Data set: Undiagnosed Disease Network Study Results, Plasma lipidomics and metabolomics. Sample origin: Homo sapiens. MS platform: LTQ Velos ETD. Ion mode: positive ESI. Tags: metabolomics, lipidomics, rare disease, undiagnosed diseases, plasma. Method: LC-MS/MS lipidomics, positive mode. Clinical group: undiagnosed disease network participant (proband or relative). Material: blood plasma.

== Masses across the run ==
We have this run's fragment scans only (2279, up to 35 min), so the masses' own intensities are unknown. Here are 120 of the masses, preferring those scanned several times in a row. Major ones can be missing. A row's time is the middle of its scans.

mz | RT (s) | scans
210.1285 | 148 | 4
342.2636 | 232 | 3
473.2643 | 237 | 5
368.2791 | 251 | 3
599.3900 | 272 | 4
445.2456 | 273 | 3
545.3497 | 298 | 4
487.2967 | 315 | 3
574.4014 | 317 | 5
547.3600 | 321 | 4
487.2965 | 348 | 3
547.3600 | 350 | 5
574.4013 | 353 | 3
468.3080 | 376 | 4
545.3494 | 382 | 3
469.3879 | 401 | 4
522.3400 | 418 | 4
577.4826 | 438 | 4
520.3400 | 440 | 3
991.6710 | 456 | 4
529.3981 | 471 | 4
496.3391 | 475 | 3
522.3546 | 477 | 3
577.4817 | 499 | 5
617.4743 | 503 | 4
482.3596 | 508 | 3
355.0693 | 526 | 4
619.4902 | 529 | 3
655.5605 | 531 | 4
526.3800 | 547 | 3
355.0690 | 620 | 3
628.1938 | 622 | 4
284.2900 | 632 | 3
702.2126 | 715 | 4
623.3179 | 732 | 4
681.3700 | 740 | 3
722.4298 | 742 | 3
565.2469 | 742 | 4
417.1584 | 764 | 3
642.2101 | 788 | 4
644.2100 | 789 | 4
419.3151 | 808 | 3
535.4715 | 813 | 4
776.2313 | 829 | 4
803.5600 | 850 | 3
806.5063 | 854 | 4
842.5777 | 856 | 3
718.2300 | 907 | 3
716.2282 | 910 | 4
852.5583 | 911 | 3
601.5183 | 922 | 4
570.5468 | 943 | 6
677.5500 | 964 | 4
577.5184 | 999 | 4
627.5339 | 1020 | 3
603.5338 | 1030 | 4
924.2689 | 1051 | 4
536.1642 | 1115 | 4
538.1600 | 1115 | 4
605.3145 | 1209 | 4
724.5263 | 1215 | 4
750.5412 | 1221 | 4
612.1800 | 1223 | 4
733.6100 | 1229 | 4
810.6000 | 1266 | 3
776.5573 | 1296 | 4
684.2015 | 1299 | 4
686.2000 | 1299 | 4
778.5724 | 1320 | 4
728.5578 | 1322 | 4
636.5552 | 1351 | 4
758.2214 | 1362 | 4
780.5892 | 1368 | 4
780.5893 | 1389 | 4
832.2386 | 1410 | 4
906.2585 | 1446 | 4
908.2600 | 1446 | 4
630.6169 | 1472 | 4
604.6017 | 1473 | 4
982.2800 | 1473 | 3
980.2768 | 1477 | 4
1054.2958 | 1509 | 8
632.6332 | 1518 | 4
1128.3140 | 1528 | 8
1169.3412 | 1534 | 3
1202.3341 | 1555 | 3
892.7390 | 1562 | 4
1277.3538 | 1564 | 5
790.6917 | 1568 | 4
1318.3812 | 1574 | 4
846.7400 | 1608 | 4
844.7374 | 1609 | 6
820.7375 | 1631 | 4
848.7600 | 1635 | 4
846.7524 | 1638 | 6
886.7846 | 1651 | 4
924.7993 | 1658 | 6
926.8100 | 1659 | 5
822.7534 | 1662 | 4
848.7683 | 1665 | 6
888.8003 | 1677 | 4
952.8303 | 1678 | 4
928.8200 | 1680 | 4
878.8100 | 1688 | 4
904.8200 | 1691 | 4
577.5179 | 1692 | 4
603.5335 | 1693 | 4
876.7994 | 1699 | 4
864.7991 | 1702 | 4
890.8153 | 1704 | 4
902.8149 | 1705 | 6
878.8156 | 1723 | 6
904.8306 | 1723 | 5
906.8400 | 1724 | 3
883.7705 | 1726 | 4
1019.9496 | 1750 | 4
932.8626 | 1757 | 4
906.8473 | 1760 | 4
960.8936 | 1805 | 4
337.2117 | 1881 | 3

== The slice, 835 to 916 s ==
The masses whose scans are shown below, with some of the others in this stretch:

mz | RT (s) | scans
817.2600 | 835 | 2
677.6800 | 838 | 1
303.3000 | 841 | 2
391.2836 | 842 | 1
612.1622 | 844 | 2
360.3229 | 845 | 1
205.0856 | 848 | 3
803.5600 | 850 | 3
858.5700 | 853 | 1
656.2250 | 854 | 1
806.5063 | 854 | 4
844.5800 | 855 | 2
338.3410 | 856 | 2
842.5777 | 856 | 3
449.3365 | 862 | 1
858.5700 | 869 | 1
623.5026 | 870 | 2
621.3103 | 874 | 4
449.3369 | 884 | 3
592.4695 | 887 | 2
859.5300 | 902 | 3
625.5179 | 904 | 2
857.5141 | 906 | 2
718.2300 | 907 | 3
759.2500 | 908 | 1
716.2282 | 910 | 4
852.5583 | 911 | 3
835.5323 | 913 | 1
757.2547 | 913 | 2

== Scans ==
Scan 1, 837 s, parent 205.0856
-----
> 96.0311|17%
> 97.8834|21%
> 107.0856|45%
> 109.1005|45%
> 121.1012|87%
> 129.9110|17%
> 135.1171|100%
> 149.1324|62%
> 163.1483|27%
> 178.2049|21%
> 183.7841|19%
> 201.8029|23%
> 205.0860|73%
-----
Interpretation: Ion formula C12H13O3+; adduct and structure open. This scan alone may not settle the call.

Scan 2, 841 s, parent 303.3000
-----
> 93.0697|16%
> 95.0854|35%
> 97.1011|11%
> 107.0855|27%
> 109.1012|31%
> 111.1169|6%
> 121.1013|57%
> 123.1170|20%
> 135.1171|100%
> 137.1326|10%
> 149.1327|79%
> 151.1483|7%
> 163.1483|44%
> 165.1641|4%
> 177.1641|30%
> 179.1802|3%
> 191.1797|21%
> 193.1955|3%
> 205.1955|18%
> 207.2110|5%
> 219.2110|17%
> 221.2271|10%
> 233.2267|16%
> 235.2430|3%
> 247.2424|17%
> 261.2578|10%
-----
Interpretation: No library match. Ranked ion formulas (unconfirmed): C17H39N2O2+, score 0.28. Low-mass fragments fit 97.1011 C7H13+, 95.0854 C7H11+, 93.0697 C7H9+.

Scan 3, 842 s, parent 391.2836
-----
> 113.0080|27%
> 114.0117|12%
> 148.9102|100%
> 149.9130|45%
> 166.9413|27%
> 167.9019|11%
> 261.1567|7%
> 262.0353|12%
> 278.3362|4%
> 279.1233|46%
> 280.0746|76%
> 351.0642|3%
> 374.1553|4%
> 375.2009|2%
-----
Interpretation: Ion formula probably C24H39O4+. This scan alone may not settle the call. Some main peaks are unassigned, so the spectrum may be mixed.

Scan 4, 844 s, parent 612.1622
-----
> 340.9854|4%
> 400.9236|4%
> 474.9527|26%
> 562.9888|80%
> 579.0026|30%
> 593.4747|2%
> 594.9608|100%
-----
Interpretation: Reads as siloxane background ion. This scan alone may not settle the call.

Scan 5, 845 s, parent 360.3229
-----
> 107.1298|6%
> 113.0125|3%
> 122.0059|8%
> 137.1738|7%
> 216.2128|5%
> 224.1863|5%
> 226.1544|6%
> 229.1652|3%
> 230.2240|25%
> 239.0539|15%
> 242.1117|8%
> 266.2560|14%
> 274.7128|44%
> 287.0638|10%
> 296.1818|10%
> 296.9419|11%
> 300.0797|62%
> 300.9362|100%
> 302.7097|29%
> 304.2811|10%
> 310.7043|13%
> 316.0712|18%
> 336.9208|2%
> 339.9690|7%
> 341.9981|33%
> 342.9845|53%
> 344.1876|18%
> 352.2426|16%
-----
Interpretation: Ion formula probably C22H43NNaO+. Another ion of the same compound would help confirm this. Some main peaks are unassigned, so the spectrum may be mixed.

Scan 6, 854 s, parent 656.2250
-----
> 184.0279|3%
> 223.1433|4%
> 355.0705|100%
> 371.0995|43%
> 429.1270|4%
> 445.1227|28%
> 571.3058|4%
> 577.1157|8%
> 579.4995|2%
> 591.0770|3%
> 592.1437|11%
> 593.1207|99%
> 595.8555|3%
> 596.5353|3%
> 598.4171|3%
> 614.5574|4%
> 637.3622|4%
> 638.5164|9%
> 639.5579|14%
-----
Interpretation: Reads as siloxane background ion. This scan alone may not settle the call.

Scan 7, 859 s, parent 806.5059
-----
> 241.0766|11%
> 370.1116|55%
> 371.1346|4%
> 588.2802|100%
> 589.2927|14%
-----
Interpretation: Ion formula probably C48H69N3NaO6+. This scan alone may not settle the call.

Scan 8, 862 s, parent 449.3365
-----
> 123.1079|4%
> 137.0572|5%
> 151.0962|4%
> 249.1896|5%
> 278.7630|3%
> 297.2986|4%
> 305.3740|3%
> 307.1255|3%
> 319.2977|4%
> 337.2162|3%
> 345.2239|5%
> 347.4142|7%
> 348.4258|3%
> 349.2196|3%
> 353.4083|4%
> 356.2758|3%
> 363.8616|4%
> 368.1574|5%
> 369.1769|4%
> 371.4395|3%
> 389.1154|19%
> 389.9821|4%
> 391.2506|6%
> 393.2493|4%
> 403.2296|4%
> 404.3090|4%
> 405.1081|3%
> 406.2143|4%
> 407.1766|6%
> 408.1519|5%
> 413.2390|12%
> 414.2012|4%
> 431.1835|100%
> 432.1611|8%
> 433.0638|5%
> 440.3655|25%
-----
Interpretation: Ion formula probably C26H45N2O4+. This scan alone may not settle the call. Some main peaks are unassigned, so the spectrum may be mixed.

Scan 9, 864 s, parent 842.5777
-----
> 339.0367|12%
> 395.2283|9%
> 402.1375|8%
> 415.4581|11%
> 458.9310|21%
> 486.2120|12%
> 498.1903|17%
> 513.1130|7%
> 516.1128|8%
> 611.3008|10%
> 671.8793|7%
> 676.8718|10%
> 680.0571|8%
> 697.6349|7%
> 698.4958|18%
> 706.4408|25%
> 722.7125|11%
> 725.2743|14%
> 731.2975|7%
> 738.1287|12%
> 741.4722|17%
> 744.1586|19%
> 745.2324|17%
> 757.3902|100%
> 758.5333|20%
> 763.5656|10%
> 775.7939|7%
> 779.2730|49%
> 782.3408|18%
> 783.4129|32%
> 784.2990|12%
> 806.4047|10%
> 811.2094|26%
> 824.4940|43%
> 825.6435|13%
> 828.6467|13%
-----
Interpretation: Ion formula probably C50H76N5O6+. Another ion of the same compound would help confirm this. Some main peaks are unassigned, so the spectrum may be mixed.

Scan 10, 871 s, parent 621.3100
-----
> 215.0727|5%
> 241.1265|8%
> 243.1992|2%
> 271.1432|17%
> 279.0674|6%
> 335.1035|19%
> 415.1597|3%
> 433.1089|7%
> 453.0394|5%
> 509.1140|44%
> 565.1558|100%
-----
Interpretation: Ion formula C33H51O7P2+; adduct and structure open. This scan alone may not settle the call. Some main peaks are unassigned, so the spectrum may be mixed.

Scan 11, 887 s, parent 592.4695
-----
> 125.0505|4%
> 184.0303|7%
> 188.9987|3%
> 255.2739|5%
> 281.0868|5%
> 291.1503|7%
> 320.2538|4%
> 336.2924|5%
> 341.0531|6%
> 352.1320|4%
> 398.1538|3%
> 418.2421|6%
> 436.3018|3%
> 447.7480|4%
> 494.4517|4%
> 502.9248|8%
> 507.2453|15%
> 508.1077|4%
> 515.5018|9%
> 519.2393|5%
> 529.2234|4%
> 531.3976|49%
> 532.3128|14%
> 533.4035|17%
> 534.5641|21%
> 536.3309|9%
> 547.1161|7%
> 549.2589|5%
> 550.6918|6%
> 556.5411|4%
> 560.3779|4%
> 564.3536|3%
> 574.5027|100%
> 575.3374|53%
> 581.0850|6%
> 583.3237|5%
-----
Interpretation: Ion formula C32H67NO6P+; adduct and structure open. This scan alone may not settle the call. Some main peaks are unassigned, so the spectrum may be mixed.

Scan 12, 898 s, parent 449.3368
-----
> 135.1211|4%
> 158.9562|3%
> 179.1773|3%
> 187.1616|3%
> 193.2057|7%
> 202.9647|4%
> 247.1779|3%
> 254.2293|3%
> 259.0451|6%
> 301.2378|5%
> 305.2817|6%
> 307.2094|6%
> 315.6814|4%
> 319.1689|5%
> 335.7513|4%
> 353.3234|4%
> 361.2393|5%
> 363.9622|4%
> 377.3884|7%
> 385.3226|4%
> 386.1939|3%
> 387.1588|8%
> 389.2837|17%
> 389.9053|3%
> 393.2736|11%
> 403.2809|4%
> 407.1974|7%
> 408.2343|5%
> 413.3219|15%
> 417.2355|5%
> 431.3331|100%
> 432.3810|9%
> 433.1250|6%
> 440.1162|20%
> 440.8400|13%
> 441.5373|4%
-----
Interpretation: Ion formula probably C26H45N2O4+. Some main peaks are unassigned, so the spectrum may be mixed.

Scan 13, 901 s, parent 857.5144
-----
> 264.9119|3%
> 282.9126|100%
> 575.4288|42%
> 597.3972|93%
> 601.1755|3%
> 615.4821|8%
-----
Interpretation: Likely the lipid PI 34:2 (C43H79O13P, [M+Na]+). This scan alone may not settle the call.
Assigned peaks: m/z 597.3972 C31H58NaO9+

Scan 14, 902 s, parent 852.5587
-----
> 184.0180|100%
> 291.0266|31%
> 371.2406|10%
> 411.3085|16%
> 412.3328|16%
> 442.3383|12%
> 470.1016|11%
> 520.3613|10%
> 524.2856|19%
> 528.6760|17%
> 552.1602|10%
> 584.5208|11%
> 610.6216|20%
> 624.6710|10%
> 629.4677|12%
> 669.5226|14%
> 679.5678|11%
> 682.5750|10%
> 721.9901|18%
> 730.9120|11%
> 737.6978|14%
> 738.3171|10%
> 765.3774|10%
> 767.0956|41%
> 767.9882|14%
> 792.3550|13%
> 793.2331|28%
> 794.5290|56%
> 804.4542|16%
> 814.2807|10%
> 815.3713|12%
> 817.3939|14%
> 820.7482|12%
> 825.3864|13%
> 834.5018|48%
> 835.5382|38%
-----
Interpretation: Ion formula probably C48H79NNaO10+. Another ion of the same compound would help confirm this.

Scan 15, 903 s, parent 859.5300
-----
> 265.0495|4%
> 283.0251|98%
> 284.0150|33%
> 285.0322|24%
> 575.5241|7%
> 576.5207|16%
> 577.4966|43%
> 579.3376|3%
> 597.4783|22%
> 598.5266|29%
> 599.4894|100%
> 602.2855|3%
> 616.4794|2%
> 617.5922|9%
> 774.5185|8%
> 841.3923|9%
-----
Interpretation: Tentatively the lipid PI 34:1 (C43H81O13P, [M+Na]+).
Assigned peaks: m/z 599.4894 C35H67O7+ | m/z 575.5241 C34H71O6+

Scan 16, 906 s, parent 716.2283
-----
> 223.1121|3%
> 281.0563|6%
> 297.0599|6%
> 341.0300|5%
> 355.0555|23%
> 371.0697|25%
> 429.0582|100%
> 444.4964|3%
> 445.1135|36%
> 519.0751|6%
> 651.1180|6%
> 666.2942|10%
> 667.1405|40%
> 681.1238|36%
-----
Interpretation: Reads as siloxane background ion. This scan alone may not settle the call.

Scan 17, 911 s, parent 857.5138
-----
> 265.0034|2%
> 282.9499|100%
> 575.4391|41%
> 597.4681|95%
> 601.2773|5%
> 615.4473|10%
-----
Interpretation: Ion formula C43H79NaO13P+; adduct and structure open. Class: Glycerophospholipids. This scan alone may not settle the call.
Assigned peaks: m/z 615.4473 C34H63O9+ | m/z 601.2773 C27H47NaO11P+ | m/z 597.4681 C33H66NaO7+ | m/z 575.4391 C30H65NaO6P+

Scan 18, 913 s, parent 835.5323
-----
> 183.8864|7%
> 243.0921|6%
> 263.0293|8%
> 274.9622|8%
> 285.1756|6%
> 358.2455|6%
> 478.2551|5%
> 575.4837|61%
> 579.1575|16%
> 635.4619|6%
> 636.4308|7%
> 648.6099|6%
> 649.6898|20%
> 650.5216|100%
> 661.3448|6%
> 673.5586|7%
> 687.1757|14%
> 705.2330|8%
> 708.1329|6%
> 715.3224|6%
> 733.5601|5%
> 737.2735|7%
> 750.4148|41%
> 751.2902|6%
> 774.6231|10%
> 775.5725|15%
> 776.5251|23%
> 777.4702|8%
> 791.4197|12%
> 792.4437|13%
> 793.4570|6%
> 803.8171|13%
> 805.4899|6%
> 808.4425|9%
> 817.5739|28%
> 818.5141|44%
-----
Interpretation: Ion formula probably C48H76NaO10+. This scan alone may not settle the call.

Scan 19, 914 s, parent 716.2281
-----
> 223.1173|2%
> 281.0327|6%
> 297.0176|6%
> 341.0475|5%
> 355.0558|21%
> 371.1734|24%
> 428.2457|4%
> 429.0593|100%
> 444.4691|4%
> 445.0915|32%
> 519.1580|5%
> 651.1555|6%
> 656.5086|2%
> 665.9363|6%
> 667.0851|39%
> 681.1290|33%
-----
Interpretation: Reads as siloxane background ion. This scan alone may not settle the call.

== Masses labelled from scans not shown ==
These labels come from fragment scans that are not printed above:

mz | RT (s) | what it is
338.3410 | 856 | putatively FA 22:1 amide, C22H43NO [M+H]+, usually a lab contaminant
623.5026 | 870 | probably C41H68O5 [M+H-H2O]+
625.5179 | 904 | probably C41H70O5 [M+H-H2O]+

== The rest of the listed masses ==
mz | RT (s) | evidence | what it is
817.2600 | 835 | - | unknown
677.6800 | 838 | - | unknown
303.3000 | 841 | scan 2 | unknown
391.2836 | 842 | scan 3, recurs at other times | tentatively C24H39O4+ (the spectrum may be mixed) (perhaps background, or a peak's tail)
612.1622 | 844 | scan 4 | probably a siloxane background ion
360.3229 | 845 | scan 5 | tentatively C22H43NNaO+ (the spectrum may be mixed)
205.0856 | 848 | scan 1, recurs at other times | probably C12H13O3+ (perhaps background, or a peak's tail)
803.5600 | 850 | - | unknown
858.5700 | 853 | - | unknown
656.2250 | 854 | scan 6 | probably a siloxane background ion
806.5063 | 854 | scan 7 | tentatively C48H69N3NaO6+
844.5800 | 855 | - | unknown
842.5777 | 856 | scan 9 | tentatively C50H76N5O6+ (the spectrum may be mixed)
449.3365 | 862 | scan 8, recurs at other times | tentatively C26H45N2O4+ (the spectrum may be mixed) (perhaps background, or a peak's tail)
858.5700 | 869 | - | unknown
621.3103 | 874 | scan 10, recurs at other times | probably C33H51O7P2+ (the spectrum may be mixed) (perhaps background, or a peak's tail)
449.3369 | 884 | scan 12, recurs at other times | tentatively C26H45N2O4+ (the spectrum may be mixed) (perhaps background, or a peak's tail)
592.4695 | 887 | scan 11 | probably C32H67NO6P+ (the spectrum may be mixed)
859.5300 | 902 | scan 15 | tentatively PI 34:1, C43H81O13P [M+Na]+
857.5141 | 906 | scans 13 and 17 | likely PI 34:2, C43H79O13P [M+Na]+
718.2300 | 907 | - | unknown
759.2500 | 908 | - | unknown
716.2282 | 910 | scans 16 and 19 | probably a siloxane background ion
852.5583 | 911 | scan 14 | tentatively C48H79NNaO10+
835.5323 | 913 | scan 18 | tentatively C48H76NaO10+
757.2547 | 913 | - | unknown